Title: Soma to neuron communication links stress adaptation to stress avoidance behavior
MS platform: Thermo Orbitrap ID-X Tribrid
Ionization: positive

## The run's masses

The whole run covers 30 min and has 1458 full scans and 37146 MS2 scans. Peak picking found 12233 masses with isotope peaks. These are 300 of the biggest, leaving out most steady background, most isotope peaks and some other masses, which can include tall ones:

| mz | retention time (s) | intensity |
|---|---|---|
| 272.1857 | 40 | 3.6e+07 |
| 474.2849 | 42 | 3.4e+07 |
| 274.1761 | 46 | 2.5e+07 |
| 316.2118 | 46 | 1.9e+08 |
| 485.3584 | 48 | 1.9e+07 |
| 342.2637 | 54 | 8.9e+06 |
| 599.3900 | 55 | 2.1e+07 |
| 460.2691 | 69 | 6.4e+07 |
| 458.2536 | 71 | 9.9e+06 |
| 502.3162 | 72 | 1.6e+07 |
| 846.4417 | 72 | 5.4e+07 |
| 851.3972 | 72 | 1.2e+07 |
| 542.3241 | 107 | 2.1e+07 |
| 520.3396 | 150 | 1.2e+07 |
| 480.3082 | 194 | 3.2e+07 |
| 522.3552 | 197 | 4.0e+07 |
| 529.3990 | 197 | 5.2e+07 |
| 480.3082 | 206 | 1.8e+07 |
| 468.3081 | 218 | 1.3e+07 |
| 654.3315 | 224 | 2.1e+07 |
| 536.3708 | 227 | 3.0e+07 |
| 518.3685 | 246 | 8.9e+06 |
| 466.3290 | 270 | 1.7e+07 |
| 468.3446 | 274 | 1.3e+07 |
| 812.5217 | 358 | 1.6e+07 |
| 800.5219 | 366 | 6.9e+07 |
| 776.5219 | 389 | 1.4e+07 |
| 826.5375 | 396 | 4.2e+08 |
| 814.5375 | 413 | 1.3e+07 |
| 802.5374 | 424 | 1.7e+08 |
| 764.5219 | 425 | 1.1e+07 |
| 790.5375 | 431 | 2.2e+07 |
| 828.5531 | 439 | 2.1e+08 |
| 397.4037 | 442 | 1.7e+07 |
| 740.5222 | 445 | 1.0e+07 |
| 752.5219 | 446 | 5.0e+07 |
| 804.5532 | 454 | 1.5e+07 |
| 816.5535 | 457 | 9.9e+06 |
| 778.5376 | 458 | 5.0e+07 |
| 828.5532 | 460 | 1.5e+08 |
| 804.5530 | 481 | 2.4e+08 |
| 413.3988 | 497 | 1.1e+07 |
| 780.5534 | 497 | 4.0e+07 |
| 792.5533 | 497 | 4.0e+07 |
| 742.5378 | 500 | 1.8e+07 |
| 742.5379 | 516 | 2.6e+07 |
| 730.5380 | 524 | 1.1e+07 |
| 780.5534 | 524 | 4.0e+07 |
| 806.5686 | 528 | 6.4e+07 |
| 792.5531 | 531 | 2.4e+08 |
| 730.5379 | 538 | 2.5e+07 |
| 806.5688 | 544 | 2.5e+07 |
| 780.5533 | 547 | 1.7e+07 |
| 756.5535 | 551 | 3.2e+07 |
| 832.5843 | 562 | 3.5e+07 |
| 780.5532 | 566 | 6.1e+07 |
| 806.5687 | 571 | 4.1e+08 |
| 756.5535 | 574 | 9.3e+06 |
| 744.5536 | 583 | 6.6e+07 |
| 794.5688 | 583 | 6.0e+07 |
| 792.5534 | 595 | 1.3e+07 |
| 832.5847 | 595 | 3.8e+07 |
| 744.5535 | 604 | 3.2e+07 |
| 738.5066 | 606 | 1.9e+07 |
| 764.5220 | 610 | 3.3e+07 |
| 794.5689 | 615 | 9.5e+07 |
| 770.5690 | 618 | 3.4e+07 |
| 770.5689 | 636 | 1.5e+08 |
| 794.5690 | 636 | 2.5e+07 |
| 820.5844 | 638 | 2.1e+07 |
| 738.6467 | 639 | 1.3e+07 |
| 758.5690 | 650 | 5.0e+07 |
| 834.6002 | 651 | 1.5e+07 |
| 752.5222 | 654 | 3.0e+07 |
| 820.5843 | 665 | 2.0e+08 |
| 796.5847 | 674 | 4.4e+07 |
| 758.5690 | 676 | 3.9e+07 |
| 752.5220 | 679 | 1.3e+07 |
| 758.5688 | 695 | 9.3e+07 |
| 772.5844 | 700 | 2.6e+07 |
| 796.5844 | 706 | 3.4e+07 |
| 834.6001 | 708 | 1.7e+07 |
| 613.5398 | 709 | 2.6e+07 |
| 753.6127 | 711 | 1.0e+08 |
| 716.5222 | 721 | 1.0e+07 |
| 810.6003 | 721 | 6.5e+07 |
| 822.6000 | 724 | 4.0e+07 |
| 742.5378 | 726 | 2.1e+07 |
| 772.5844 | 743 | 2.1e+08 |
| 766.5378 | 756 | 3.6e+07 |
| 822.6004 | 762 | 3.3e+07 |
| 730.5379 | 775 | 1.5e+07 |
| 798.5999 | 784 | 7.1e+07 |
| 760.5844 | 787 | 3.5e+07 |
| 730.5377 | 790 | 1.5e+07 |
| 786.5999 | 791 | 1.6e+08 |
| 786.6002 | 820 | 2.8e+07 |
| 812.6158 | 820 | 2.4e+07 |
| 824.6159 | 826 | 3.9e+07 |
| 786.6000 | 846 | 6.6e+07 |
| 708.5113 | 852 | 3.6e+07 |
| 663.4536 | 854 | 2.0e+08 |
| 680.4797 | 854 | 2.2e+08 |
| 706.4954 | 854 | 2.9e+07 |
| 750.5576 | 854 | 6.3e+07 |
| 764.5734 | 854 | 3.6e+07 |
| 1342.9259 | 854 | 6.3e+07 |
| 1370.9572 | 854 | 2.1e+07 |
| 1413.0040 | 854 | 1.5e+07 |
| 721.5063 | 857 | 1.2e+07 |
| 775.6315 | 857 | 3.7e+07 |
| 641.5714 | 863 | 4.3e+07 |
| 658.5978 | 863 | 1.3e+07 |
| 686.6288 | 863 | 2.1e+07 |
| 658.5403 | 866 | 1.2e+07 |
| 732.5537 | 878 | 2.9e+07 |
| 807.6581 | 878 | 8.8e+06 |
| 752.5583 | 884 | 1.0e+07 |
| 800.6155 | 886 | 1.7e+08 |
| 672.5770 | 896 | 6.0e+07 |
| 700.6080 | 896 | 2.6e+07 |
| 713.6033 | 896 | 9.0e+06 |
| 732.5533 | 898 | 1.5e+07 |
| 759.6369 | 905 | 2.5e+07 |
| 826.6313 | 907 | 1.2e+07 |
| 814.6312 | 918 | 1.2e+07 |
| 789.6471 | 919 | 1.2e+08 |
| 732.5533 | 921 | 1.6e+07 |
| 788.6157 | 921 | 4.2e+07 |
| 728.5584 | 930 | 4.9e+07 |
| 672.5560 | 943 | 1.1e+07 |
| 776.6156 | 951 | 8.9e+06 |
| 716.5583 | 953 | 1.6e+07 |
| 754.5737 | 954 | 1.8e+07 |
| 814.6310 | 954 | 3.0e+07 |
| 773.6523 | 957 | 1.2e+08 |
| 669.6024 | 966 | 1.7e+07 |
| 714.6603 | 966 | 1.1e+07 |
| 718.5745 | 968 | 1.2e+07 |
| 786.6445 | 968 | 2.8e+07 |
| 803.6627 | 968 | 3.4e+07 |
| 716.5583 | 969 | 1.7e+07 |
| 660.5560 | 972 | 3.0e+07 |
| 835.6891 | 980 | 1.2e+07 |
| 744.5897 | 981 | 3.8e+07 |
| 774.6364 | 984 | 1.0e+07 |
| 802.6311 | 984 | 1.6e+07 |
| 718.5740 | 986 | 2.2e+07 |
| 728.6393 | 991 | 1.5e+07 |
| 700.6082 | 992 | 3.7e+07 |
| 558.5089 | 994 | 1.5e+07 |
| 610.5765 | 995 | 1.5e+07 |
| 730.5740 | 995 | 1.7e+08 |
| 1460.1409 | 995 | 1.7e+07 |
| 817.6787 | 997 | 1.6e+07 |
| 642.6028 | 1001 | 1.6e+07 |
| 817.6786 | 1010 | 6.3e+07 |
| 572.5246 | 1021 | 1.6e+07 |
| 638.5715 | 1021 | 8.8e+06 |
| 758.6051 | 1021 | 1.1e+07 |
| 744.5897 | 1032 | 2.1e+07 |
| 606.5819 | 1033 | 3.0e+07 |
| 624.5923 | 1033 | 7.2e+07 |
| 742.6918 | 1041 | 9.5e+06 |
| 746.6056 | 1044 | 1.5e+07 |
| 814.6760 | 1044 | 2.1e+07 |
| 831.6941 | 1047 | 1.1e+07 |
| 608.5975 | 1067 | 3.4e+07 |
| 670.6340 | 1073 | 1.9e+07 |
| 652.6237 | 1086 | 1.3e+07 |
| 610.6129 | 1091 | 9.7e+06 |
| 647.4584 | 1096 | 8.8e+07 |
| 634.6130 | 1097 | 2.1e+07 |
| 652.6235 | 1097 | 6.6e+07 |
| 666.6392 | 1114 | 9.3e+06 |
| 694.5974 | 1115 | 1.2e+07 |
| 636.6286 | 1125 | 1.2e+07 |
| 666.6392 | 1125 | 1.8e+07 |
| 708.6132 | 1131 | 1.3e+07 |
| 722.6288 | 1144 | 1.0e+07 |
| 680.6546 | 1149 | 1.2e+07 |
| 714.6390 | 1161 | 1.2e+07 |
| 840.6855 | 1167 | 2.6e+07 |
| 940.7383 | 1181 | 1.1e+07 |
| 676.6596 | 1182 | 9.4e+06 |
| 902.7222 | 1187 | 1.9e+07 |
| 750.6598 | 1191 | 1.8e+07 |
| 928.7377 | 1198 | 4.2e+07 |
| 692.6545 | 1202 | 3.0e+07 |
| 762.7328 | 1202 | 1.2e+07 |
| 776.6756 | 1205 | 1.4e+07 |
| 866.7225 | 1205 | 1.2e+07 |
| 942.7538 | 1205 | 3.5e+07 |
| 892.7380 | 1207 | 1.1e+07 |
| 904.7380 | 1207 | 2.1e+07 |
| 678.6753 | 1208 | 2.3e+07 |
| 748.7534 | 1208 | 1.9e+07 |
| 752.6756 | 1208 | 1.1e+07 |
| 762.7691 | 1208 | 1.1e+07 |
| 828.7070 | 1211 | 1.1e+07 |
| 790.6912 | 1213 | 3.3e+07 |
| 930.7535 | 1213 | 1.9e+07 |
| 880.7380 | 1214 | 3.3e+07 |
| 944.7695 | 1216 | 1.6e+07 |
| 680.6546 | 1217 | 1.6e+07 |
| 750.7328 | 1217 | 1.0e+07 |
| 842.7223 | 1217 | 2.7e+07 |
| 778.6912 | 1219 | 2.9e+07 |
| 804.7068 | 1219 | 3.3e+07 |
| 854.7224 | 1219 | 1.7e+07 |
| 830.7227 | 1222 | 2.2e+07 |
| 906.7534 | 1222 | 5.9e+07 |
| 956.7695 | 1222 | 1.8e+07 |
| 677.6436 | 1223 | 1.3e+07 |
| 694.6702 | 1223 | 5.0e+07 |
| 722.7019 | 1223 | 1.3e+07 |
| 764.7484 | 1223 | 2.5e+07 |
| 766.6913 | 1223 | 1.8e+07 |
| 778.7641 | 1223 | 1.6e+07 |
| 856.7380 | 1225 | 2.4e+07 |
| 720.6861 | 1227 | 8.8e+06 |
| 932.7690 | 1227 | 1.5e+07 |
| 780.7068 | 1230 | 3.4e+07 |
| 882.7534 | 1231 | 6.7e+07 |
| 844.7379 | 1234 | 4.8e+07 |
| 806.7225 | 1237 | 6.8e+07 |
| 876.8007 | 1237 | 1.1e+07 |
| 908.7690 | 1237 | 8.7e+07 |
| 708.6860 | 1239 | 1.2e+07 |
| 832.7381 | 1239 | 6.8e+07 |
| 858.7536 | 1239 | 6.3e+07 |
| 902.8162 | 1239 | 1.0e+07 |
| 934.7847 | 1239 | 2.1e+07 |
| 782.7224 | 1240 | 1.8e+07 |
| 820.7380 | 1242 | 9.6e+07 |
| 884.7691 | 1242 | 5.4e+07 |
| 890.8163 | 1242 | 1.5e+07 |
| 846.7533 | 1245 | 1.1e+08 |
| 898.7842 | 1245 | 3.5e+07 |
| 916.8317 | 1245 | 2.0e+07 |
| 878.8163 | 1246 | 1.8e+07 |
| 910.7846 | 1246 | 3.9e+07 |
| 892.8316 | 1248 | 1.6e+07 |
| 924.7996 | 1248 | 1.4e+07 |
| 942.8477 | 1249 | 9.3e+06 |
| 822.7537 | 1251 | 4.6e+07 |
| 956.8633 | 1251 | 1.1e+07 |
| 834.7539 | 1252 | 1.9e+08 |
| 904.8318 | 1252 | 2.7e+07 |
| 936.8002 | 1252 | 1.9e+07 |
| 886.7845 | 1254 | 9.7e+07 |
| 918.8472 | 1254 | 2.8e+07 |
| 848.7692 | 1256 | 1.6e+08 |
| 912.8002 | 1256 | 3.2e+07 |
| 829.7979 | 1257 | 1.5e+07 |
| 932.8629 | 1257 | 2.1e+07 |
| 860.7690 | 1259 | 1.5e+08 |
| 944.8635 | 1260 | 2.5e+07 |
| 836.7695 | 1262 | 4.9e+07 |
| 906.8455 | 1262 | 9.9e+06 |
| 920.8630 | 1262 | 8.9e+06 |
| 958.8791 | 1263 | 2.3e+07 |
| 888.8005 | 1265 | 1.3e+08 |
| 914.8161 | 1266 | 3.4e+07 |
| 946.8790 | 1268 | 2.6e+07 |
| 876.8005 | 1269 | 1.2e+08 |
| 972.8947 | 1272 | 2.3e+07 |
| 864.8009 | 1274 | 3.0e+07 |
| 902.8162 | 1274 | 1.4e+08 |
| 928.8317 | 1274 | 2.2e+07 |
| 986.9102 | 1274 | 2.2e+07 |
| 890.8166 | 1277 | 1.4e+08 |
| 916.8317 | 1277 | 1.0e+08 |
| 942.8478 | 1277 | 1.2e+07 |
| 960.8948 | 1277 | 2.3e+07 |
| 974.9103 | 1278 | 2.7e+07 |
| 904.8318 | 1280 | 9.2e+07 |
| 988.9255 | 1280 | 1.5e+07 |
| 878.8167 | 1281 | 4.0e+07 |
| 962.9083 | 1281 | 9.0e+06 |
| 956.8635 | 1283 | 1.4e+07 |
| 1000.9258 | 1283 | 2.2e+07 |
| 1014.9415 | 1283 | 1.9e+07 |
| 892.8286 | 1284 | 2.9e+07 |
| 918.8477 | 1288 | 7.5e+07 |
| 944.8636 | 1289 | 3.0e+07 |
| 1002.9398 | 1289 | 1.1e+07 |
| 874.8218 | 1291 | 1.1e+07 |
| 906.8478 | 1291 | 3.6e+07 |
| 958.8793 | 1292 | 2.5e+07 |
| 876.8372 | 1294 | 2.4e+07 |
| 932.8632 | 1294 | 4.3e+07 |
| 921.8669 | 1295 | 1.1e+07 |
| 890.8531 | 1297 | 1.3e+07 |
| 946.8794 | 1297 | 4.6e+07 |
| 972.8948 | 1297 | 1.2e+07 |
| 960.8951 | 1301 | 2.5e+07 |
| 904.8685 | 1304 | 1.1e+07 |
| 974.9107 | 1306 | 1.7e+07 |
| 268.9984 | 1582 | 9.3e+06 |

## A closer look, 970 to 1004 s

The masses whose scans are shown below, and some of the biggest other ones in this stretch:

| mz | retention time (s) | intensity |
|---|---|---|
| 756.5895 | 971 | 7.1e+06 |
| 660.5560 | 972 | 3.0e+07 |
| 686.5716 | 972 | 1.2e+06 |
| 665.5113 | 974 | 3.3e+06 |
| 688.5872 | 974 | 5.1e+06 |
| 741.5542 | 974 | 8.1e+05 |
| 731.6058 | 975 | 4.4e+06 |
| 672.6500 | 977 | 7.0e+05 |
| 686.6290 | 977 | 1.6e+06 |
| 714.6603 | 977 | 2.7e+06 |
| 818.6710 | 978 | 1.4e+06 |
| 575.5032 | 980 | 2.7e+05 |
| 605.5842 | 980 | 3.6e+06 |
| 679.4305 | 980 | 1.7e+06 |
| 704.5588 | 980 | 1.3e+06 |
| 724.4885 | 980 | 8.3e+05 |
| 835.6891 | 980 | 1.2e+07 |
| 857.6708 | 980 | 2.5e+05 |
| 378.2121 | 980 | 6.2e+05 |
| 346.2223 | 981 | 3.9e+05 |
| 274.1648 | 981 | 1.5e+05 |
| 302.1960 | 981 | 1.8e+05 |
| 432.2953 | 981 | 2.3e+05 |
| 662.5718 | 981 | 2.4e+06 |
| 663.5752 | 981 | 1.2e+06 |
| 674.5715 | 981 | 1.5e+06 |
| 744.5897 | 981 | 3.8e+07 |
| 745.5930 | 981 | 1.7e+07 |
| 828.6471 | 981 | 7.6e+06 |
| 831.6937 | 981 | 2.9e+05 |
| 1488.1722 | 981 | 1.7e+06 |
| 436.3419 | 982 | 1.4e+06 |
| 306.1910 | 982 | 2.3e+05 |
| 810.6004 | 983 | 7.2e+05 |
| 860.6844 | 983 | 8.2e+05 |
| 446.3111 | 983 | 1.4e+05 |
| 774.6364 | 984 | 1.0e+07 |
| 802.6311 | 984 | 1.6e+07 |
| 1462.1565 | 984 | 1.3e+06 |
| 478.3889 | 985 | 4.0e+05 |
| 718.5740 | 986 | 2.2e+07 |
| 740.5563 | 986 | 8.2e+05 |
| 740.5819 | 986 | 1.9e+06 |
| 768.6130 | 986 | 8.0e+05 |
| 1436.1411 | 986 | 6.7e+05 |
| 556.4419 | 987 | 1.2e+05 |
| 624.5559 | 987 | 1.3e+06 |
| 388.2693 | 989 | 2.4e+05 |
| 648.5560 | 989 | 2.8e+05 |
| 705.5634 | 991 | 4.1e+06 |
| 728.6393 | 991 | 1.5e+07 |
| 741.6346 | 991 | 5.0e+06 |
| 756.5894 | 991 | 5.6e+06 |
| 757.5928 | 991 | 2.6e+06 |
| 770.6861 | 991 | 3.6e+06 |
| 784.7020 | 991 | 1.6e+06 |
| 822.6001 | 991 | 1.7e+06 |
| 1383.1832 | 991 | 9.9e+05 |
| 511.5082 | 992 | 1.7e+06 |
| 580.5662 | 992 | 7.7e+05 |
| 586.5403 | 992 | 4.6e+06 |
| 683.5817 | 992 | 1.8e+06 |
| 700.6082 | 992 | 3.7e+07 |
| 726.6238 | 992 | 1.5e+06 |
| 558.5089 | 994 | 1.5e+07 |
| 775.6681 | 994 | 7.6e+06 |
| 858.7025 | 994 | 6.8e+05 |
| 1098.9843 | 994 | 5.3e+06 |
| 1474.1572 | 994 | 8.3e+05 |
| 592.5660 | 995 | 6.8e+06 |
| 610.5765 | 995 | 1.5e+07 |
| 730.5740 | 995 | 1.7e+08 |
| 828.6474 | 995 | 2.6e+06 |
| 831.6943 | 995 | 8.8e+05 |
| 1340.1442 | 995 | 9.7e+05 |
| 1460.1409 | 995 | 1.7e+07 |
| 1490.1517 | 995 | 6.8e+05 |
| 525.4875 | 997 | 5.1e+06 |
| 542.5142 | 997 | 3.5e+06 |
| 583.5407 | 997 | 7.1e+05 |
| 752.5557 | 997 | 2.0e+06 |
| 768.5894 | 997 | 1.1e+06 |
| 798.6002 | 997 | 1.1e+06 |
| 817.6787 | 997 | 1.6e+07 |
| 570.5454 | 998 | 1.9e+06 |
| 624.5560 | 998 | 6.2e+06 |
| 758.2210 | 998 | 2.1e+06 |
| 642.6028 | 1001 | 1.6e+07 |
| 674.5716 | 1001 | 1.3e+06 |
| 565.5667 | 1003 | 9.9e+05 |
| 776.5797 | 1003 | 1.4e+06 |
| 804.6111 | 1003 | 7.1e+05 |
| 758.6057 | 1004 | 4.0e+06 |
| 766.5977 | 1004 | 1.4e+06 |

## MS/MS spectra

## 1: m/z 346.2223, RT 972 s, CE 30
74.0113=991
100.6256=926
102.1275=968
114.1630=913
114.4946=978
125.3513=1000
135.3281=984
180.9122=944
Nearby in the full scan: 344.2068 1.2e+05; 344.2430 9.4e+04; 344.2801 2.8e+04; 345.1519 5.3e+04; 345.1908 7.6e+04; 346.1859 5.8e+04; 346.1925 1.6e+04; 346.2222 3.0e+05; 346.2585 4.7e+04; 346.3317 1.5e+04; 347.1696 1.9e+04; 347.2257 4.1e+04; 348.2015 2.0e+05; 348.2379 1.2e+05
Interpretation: Ion formula probably C17H32NO6+. A better scan would help confirm this. Much of the strong signal is not assigned to this ion.

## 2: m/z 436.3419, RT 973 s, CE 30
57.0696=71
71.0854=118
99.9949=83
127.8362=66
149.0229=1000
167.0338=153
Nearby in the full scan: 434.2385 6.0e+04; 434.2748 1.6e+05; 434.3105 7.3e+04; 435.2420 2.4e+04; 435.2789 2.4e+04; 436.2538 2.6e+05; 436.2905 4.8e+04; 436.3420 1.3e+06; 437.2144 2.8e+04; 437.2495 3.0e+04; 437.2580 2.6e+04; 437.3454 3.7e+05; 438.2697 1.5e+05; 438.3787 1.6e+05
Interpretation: Likely formula C26H42O4 ([M+NH4]+, ion C26H46NO4+). Likely class: Benzene and substituted derivatives.
Peak assignments: 167.0338 C8H7O4+ | 149.0229 C8H5O3+ | 71.0854 C5H11+ | 57.0696 C4H9+
Possible structures for C26H42O4 [M+NH4]+ (probability): Dinonyl phthalate, CCCCCCCCCOC(=O)c1ccccc1C(=O)OCCCCCCCCC, p=0.11 | Octyl decyl phthalate, CCCCCCCCCCOC(=O)c1ccccc1C(=O)OCCCCCCCC, p=0.05 | 1-O-heptyl 2-O-undecyl benzene-1,2-dicarboxylate, CCCCCCCCCCCOC(=O)c1ccccc1C(=O)OCCCCCCC, p=0.04 | bis(2-ethylheptyl) benzene-1,2-dicarboxylate, CCCCCC(CC)COC(=O)c1ccccc1C(=O)OCC(CC)CCCCC, p=0.03 | something else, p=0.77

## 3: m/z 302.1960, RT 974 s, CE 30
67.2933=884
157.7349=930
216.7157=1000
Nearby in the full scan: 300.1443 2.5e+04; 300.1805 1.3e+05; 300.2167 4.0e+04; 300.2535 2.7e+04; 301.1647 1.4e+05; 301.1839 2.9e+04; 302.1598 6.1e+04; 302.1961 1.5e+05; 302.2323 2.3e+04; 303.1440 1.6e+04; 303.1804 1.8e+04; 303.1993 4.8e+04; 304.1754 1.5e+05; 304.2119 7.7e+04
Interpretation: Ion formula probably C15H28NO5+. A better scan would help confirm this. Much of the strong signal is not assigned to this ion.

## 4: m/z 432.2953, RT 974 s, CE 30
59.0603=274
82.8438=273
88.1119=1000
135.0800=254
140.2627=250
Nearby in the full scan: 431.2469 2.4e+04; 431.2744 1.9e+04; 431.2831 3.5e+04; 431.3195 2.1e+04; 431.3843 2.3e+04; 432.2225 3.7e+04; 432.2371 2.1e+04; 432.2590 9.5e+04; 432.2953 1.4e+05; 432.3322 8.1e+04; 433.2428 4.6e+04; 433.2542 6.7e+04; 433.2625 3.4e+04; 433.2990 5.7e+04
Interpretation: Ion formula probably C22H42NO7+. A better scan would help confirm this. The spectrum may be mixed.
Peak assignments: 135.0800 C9H11O+ | 88.1119 C5H14N+

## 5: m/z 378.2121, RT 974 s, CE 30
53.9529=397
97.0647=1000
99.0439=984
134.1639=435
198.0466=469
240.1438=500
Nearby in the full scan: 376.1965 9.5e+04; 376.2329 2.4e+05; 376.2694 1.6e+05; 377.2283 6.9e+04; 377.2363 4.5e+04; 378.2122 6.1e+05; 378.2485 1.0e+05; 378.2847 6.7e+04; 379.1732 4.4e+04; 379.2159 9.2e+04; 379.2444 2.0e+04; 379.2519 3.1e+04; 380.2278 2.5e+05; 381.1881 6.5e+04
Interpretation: Ion formula C17H32NO8+; adduct and structure open. A better scan would help confirm this.
Peak assignments: 240.1438 C9H22NO6+ | 99.0439 C5H7O2+ | 97.0647 C6H9O+

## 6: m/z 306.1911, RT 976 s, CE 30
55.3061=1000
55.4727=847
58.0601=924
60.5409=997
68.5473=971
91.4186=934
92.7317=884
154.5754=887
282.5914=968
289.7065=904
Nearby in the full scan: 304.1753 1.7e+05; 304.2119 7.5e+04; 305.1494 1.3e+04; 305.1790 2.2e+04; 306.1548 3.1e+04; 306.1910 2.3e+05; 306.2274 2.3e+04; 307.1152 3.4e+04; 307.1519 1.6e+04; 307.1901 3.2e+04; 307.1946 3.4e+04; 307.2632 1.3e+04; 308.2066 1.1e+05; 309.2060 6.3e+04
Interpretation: Ion formula probably C14H28NO6+. This ion alone may not settle the call. Much of the strong signal is not assigned to this ion.

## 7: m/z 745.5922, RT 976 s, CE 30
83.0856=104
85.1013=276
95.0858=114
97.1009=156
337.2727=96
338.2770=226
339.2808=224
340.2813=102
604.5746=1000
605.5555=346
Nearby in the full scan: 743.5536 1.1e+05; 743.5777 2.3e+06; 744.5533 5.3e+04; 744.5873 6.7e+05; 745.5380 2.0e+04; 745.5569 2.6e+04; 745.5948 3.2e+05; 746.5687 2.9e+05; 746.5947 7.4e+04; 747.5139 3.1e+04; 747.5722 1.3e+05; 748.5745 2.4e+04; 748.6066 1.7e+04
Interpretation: Ion formula C42H83NO7P+; adduct and structure open. The selected precursor is its M+1 isotope peak.

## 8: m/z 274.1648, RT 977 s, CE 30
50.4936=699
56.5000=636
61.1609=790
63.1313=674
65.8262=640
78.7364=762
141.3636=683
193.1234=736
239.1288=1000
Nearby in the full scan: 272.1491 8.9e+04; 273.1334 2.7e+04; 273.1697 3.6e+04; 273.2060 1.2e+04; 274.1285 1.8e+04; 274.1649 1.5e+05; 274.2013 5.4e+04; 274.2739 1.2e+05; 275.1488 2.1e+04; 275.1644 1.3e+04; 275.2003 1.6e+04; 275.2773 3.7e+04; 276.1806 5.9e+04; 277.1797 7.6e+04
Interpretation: Ion formula probably C13H24NO5+. A better scan would help confirm this. The spectrum may be mixed.

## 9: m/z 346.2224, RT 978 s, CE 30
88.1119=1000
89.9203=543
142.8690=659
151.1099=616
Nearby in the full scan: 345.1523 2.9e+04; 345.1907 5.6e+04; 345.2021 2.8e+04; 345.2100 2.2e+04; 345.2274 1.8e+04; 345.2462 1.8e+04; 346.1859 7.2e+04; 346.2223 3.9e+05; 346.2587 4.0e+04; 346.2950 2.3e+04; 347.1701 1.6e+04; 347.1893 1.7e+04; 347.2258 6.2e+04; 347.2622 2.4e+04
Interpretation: Ion formula probably C17H32NO6+. A better scan would help confirm this. Much of the strong signal is not assigned to this ion.

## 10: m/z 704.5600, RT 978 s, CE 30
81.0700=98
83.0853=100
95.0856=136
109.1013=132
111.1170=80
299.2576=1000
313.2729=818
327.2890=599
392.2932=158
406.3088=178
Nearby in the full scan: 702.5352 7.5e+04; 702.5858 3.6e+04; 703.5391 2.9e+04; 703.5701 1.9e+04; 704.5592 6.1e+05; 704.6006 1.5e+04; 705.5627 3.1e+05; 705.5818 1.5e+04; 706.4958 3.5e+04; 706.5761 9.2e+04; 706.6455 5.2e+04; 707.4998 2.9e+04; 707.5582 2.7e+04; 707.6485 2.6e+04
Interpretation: Ion formula C39H79NO7P+; adduct and structure open.
Peak assignments: 327.2890 C20H39O3+ | 313.2729 C19H37O3+ | 299.2576 C18H35O3+ | 111.1170 C8H15+ | 109.1013 C8H13+ | 95.0856 C7H11+ | 83.0853 C6H11+ | 81.0700 C6H9+

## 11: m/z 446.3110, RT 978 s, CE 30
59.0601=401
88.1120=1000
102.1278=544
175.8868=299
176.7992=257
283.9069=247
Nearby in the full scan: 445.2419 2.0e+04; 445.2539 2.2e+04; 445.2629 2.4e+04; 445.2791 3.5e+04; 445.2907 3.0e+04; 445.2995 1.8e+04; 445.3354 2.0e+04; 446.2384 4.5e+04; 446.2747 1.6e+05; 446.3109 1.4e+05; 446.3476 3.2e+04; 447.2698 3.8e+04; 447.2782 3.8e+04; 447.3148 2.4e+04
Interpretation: Fragments with one fitting formula: 102.1278 C6H16N+, 88.1120 C5H14N+, 59.0601 C2H7N2+. The spectrum may be mixed.

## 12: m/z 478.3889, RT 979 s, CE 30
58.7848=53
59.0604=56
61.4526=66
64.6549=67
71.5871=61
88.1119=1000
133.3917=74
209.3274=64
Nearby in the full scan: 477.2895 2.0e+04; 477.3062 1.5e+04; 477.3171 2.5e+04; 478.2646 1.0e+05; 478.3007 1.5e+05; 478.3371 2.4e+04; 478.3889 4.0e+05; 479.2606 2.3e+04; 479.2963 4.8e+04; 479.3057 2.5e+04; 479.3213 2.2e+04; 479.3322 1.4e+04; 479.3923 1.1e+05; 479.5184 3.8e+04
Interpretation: Ion formula C29H52NO4+; adduct and structure open.
Peak assignments: 88.1119 C5H14N+

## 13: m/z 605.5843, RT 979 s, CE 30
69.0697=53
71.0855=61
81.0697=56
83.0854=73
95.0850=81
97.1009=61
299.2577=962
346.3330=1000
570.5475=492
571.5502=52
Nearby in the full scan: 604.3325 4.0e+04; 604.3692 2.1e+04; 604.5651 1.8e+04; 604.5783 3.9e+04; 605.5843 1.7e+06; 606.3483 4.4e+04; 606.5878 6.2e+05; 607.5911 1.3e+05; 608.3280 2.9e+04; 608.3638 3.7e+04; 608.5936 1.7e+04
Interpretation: Precursor loses H2O + NH3 to 570.5475. Fragments with one fitting formula: 97.1009 C7H13+, 95.0850 C7H11+, 83.0854 C6H11+, 81.0697 C6H9+, 71.0855 C5H11+, 69.0697 C5H9+.

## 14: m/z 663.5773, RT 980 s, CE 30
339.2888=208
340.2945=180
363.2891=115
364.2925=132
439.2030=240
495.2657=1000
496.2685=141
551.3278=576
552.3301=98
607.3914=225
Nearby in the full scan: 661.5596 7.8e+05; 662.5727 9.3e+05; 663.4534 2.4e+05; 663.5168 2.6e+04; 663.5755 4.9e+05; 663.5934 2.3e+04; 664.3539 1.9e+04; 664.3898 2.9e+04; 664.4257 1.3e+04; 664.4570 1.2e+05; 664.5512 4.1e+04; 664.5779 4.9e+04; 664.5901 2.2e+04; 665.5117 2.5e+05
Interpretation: Ion formula C41H76NO5+; adduct and structure open. The selected precursor is its M+1 isotope peak.

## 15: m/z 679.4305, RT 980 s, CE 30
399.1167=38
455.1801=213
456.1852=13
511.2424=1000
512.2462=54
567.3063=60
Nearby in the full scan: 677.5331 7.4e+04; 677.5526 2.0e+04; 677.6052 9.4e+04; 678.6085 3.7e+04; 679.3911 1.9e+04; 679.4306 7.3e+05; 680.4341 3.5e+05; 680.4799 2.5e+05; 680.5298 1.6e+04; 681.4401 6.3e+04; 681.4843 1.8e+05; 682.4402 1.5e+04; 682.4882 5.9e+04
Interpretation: Ranked ion formulas (unconfirmed): C40H59N2O7+ 0.09.

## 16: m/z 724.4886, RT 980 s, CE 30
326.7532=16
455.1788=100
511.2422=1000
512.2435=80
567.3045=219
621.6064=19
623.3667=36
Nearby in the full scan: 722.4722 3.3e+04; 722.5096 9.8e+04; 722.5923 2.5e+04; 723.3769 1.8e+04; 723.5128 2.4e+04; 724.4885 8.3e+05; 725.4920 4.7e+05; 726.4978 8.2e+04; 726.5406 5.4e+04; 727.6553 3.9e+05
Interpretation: Ranked ion formulas (unconfirmed): C38H72NNaO8P+ 0.26.

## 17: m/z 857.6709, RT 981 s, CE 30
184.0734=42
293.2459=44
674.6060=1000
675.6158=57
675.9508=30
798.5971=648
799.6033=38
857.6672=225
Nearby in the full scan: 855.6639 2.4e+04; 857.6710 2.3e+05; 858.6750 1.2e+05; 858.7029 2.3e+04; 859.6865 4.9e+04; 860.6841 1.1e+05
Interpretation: Likely formula C46H95N2O8P ([M+Na]+, ion C46H95N2NaO8P+).
Peak assignments: 857.6672 precursor | 798.5971 C43H86NNaO8P+

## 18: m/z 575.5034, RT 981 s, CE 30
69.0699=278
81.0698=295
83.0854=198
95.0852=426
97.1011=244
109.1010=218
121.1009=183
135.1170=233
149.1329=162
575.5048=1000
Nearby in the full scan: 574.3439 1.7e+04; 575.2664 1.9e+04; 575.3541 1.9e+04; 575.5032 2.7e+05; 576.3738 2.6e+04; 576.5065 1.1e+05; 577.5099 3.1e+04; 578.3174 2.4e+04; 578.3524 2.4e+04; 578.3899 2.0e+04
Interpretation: Ion formula C37H67O4+; adduct and structure open.
Peak assignments: 575.5048 precursor | 149.1329 C11H17+ | 135.1170 C10H15+ | 121.1009 C9H13+ | 109.1010 C8H13+ | 97.1011 C7H13+ | 95.0852 C7H11+ | 83.0854 C6H11+ | 81.0698 C6H9+ | 69.0699 C5H9+

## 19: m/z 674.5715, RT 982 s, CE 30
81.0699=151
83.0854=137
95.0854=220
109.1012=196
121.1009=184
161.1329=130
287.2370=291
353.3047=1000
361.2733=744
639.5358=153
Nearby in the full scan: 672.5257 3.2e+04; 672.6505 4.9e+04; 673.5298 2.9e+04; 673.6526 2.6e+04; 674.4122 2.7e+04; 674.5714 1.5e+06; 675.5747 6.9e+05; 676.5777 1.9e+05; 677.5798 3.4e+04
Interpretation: Level 3: DG 19:1_20:4 | C42H72O5 | [M+NH4]+. Chain lengths come from the fragments; sn-positions and double-bond positions are open.
Peak assignments: 361.2733 C23H37O3+ | 353.3047 C22H41O3+ | 287.2370 C20H31O+ | 161.1329 C12H17+ | 121.1009 C9H13+ | 109.1012 C8H13+ | 95.0854 C7H11+ | 83.0854 C6H11+ | 81.0699 C6H9+

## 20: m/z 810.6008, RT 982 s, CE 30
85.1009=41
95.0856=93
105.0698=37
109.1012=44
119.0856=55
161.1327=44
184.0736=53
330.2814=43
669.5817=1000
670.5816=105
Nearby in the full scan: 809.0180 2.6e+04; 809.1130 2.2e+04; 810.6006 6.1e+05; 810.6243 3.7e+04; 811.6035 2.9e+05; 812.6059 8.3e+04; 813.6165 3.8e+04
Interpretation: Ion formula C46H85NO8P+; adduct and structure open.
Peak assignments: 669.5817 C44H77O4+ | 184.0736 C5H15NO4P+ | 161.1327 C12H17+ | 119.0856 C9H11+ | 109.1012 C8H13+ | 95.0856 C7H11+ | 85.1009 C6H13+

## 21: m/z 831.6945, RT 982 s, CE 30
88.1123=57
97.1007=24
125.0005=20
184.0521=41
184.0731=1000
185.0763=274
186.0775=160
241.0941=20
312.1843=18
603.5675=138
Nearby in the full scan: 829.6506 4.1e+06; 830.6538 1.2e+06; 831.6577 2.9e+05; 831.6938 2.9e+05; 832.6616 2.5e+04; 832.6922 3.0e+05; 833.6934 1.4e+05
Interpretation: Likely formula C47H95N2O7P ([M+H]+, ion C47H96N2O7P+).
Peak assignments: 184.0731 C5H15NO4P+ | 88.1123 C5H14N+

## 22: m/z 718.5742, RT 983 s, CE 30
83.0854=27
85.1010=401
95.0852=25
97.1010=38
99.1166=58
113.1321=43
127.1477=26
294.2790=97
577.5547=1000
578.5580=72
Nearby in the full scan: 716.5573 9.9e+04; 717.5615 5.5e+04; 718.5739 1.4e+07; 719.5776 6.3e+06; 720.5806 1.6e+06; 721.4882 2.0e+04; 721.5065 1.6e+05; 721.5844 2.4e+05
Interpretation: Ion formula C40H81NO7P+; adduct and structure open.
Peak assignments: 577.5547 C38H73O3+ | 294.2790 C19H36NO+ | 113.1321 C8H17+ | 99.1166 C7H15+ | 85.1010 C6H13+

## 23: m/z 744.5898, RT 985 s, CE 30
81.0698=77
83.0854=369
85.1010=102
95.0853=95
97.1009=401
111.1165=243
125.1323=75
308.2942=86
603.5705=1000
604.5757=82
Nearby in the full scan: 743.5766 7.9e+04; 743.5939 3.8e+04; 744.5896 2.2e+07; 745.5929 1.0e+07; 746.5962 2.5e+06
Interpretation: Ion formula C42H83NO7P+; adduct and structure open.
Peak assignments: 603.5705 C40H75O3+ | 308.2942 C20H38NO+ | 125.1323 C9H17+ | 111.1165 C8H15+ | 97.1009 C7H13+ | 95.0853 C7H11+ | 85.1010 C6H13+ | 83.0854 C6H11+ | 81.0698 C6H9+

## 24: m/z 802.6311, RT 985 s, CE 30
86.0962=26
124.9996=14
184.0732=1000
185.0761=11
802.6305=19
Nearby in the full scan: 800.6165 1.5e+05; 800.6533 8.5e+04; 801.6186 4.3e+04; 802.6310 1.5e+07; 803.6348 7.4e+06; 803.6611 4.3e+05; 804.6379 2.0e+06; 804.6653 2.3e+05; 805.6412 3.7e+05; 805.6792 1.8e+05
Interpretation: Lipid PC 37:1 (C45H88NO8P, [M+H]+); chains and positions are not fixed.
Peak assignments: 802.6305 precursor | 184.0732 C5H15NO4P+

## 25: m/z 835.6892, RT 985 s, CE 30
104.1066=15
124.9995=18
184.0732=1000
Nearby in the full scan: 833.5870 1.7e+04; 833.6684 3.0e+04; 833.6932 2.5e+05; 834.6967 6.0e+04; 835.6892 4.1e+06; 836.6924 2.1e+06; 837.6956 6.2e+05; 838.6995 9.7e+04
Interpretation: Elutes with scan 17, and together they fit one molecule, C46H95N2O8P, as [M+Na]+ there and [M+H]+ here. So this ion is probably C46H96N2O8P+.
Peak assignments: 184.0732 C5H15NO4P+

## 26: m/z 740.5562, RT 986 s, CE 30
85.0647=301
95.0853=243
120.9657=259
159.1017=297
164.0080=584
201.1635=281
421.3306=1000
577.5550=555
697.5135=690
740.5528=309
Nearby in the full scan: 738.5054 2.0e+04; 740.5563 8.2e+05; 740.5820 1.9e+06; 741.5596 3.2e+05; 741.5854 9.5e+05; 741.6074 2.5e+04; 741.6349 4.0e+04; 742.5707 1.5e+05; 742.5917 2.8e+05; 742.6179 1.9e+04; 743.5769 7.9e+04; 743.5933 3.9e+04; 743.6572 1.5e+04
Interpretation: Appears at about the same time as scan 22, and the two masses fit one molecule, C40H80NO7P, as [M+H]+ there and [M+Na]+ here. Probably PE O-35:1, C40H80NO7P, as [M+Na]+. The spectrum may be mixed.
Peak assignments: 740.5528 precursor | 697.5135 C38H75NaO7P+ | 577.5550 C38H73O3+ | 421.3306 C26H45O4+ | 201.1635 C15H21+ | 164.0080 C2H8NNaO4P+ | 159.1017 C8H15O3+ | 95.0853 C7H11+ | 85.0647 C5H9O+

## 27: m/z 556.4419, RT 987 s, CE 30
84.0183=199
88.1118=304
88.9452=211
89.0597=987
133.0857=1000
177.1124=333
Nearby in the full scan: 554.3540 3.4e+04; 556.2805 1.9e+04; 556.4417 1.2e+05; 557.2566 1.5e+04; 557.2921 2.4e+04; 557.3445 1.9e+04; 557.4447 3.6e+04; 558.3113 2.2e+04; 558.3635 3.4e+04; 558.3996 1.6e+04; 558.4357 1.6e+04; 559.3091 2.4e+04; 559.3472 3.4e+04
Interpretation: Ion formula C28H62NO9+; adduct and structure open.
Peak assignments: 177.1124 C8H17O4+ | 133.0857 C6H13O3+ | 89.0597 C4H9O2+

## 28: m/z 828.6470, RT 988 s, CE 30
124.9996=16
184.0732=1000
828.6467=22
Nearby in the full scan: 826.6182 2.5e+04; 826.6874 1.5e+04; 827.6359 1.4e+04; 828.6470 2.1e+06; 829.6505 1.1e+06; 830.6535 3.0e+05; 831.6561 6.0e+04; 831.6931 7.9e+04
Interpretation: Ion formula probably C47H91NO8P+.
Peak assignments: 828.6467 precursor | 184.0732 C5H15NO4P+

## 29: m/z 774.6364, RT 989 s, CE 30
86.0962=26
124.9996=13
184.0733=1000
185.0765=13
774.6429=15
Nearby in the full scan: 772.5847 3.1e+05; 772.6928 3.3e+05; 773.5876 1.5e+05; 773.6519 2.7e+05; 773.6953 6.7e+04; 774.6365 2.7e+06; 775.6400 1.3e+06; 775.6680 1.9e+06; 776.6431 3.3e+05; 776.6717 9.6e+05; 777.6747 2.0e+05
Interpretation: Lipid PC O-36:1 (C44H88NO7P, [M+H]+); chains and positions are not fixed.
Peak assignments: 774.6429 precursor | 184.0733 C5H15NO4P+

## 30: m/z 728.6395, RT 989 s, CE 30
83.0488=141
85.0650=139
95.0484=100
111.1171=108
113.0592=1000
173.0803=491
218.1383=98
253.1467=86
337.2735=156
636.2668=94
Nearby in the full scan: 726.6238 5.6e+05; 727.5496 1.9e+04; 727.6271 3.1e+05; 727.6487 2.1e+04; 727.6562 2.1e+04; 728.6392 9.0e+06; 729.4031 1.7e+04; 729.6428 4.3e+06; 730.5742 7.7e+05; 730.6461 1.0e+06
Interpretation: Likely formula C43H82O7 ([M+NH4]+, ion C43H86NO7+).
Peak assignments: 337.2735 C21H37O3+ | 218.1383 C10H20NO4+ | 173.0803 C8H13O4+ | 113.0592 C6H9O2+ | 111.1171 C8H15+ | 95.0484 C6H7O+ | 85.0650 C5H9O+ | 83.0488 C5H7O+

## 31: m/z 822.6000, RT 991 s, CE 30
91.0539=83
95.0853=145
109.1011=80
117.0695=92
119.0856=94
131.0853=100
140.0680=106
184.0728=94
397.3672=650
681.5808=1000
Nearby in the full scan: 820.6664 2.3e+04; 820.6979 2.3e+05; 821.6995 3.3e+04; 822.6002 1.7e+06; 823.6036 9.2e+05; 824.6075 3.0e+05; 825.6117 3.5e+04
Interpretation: Ion formula C47H85NO8P+; adduct and structure open.
Peak assignments: 681.5808 C45H77O4+ | 397.3672 C25H49O3+ | 184.0728 C5H15NO4P+ | 131.0853 C10H11+ | 119.0856 C9H11+ | 117.0695 C9H9+ | 109.1011 C8H13+ | 95.0853 C7H11+ | 91.0539 C7H7+

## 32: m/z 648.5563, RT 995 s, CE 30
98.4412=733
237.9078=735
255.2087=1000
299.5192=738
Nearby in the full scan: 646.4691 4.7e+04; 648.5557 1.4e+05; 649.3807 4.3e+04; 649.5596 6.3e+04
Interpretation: Ion formula probably C40H74NO5+. A better scan would help confirm this. Much of the strong signal is not assigned to this ion.

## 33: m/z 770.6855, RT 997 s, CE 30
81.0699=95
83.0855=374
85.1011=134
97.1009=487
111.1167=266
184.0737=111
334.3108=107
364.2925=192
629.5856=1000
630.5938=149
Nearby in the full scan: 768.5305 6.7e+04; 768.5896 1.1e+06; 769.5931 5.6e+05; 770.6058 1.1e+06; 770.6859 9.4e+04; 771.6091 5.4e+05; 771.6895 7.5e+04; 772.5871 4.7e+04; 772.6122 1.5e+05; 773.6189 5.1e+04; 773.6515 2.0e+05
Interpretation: Fragments with one fitting formula: 111.1167 C8H15+, 97.1009 C7H13+, 85.1011 C6H13+, 83.0855 C6H11+, 81.0699 C6H9+. The spectrum may be mixed.

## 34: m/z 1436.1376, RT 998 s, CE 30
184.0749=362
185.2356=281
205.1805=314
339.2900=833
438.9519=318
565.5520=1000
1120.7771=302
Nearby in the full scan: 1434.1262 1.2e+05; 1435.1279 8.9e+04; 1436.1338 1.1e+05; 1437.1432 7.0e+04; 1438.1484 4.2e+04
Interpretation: This mass peaks at the same time as that of scan 22, and the two masses fit one molecule, C40H80NO7P, as [M+H]+ there and [2M+H]+ here. The ion is then C80H161N2O14P2+.

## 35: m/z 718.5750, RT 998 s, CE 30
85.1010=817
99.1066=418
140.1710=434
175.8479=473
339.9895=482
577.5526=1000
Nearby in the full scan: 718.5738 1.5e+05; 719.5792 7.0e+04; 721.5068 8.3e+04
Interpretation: Appears at about the same time as scan 26, and together they fit one molecule, C40H80NO7P, as [M+Na]+ there and [M+H]+ here. The ion is then C40H81NO7P+.
Peak assignments: 577.5526 C38H73O3+ | 85.1010 C6H13+

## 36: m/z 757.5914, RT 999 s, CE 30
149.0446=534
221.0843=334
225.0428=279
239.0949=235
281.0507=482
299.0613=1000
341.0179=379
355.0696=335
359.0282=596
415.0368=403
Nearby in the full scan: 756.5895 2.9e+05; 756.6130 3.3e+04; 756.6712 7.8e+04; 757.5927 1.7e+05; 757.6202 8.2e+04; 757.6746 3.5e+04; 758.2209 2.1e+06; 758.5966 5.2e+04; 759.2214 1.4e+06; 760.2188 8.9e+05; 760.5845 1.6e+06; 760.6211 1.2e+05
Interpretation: Fragments with one fitting formula: 149.0446 C5H9O5+. The spectrum may be mixed.

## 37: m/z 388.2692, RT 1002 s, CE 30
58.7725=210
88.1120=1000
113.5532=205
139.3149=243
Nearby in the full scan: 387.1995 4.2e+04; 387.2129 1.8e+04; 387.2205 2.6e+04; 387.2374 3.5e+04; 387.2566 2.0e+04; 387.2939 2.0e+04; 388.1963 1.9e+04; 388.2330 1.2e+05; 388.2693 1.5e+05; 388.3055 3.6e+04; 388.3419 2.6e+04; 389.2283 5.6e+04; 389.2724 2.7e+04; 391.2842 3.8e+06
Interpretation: Ion formula probably C20H38NO6+. This ion alone may not settle the call. The spectrum may be mixed.
Peak assignments: 88.1120 C5H14N+

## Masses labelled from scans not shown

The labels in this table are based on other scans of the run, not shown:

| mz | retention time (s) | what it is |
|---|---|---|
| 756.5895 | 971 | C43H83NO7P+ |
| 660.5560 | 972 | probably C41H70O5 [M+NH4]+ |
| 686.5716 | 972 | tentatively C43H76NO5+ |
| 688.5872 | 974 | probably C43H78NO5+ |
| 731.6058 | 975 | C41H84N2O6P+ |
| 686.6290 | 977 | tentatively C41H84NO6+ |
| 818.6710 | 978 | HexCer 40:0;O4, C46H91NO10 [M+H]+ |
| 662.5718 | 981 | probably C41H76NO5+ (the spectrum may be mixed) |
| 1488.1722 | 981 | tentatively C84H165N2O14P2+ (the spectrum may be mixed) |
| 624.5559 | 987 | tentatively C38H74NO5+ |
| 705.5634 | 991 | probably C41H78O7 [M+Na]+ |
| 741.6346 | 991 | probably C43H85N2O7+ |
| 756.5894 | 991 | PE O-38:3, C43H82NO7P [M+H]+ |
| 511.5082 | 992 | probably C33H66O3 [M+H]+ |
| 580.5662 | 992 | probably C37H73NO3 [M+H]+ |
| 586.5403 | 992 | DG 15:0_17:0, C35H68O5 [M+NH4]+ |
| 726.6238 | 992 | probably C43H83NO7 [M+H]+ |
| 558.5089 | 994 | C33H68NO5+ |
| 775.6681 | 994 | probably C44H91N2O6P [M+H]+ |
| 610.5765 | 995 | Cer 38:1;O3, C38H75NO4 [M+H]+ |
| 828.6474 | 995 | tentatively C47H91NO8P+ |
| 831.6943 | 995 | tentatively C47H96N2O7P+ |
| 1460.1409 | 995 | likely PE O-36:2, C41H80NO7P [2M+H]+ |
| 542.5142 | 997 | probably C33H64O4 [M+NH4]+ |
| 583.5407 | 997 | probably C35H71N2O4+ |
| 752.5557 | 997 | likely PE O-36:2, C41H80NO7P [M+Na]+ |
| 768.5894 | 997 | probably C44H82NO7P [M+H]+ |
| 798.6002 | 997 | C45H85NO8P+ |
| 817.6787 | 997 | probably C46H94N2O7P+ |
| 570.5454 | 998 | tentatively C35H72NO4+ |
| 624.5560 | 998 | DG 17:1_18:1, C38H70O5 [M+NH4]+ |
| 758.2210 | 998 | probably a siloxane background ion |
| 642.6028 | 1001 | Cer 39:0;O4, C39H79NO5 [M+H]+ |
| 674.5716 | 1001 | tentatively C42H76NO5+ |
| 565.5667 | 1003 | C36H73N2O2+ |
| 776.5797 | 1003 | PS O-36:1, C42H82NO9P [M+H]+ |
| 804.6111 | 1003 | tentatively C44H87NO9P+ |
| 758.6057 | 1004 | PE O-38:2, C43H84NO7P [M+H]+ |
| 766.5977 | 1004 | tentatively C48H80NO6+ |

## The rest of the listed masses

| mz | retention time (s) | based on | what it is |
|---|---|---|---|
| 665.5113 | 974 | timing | probably [M+Na]+ of the molecule that gives 660.5560 (C41H70O5) |
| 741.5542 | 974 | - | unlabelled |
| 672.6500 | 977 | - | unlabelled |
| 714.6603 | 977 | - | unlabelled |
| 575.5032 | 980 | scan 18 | C37H67O4+ |
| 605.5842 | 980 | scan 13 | unlabelled |
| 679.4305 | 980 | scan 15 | unlabelled |
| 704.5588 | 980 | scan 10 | C39H79NO7P+ |
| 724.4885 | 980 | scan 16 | unlabelled |
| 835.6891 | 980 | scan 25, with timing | probably [M+H]+ of the molecule that gives 857.6708 (C46H95N2O8P) |
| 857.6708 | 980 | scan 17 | probably C46H95N2O8P [M+Na]+ |
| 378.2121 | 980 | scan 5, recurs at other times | probably C17H32NO8+ (perhaps background, or a peak's tail) |
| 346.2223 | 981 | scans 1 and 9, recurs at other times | tentatively C17H32NO6+ (the spectrum may be mixed) (perhaps background, or a peak's tail) |
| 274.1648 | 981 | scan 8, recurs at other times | tentatively C13H24NO5+ (the spectrum may be mixed) (perhaps background, or a peak's tail) |
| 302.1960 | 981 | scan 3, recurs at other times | tentatively C15H28NO5+ (the spectrum may be mixed) (perhaps background, or a peak's tail) |
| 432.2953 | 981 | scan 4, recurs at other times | tentatively C22H42NO7+ (the spectrum may be mixed) (perhaps background, or a peak's tail) |
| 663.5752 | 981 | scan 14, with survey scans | probably an isotope peak of 662.5718 |
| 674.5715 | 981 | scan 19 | DG 19:1_20:4, C42H72O5 [M+NH4]+ |
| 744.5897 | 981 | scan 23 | C42H83NO7P+ |
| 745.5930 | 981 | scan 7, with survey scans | probably an isotope peak of 744.5897 |
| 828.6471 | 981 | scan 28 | tentatively C47H91NO8P+ |
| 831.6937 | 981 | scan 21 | probably C47H95N2O7P [M+H]+ |
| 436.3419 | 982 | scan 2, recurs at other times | probably C26H42O4 [M+NH4]+ (perhaps background, or a peak's tail) |
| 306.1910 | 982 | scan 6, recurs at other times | tentatively C14H28NO6+ (the spectrum may be mixed) (perhaps background, or a peak's tail) |
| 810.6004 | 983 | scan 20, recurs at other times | C46H85NO8P+ (perhaps background, or a peak's tail) |
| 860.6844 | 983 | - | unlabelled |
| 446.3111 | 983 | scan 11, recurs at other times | unlabelled (perhaps background, or a peak's tail) |
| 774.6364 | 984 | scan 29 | PC O-36:1, C44H88NO7P [M+H]+ |
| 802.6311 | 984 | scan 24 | PC 37:1, C45H88NO8P [M+H]+ |
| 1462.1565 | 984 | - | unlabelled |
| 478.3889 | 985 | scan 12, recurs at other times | C29H52NO4+ (perhaps background, or a peak's tail) |
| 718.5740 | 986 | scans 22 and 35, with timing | probably [M+H]+ of the molecule that gives 740.5563 (likely PE O-35:1) |
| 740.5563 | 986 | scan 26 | likely PE O-35:1, C40H80NO7P [M+Na]+ (the spectrum may be mixed) |
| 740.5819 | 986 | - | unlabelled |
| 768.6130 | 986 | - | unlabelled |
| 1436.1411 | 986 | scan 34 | tentatively C80H161N2O14P2+ |
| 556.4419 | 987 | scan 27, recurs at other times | C28H62NO9+ (perhaps background, or a peak's tail) |
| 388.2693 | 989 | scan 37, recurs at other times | tentatively C20H38NO6+ (the spectrum may be mixed) (perhaps background, or a peak's tail) |
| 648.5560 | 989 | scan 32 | tentatively C40H74NO5+ (the spectrum may be mixed) |
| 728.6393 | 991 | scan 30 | probably C43H82O7 [M+NH4]+ |
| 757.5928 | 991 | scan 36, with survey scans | probably an isotope peak of 756.5894 |
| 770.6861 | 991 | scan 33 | unlabelled |
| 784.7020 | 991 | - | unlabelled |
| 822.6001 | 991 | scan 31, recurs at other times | C47H85NO8P+ (perhaps background, or a peak's tail) |
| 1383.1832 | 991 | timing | probably [2M+NH4]+ of the molecule that gives 705.5634 (C41H78O7) |
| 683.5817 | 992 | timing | probably [M+H]+ of the molecule that gives 705.5634 (C41H78O7) |
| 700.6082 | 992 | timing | probably [M+NH4]+ of the molecule that gives 705.5634 (C41H78O7) |
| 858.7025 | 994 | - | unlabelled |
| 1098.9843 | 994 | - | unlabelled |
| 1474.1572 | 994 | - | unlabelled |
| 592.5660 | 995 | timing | probably [M+H-H2O]+ of the molecule that gives 610.5765 (Cer 38:1;O3) |
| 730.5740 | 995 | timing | probably [M+H]+ of the molecule that gives 752.5557 (likely PE O-36:2) |
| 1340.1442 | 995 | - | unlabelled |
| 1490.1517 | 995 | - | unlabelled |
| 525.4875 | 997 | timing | probably [M+H]+ of the molecule that gives 542.5142 (C33H64O4) |

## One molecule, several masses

- At 972 s, 2 masses probably come from one molecule, C41H70O5: 660.5560 [M+NH4]+ and 665.5113 [M+Na]+.
- At 980 s, 2 masses probably come from one molecule, C46H95N2O8P: 857.6708 [M+Na]+ and 835.6891 [M+H]+.
- At 986 s, 2 masses probably come from one molecule, likely PE O-35:1 (C40H80NO7P): 740.5563 [M+Na]+ and 718.5740 [M+H]+.
- At 991 s, 4 masses probably come from one molecule, C41H78O7: 705.5634 [M+Na]+, 683.5817 [M+H]+, 700.6082 [M+NH4]+ and 1383.1832 [2M+NH4]+.
- At 995 s, 2 masses probably come from one molecule, Cer 38:1;O3 (C38H75NO4): 610.5765 [M+H]+ and 592.5660 [M+H-H2O]+.
- At 997 s, 2 masses probably come from one molecule, likely PE O-36:2 (C41H80NO7P): 752.5557 [M+Na]+ and 730.5740 [M+H]+.
- At 997 s, 2 masses probably come from one molecule, C33H64O4: 542.5142 [M+NH4]+ and 525.4875 [M+H]+.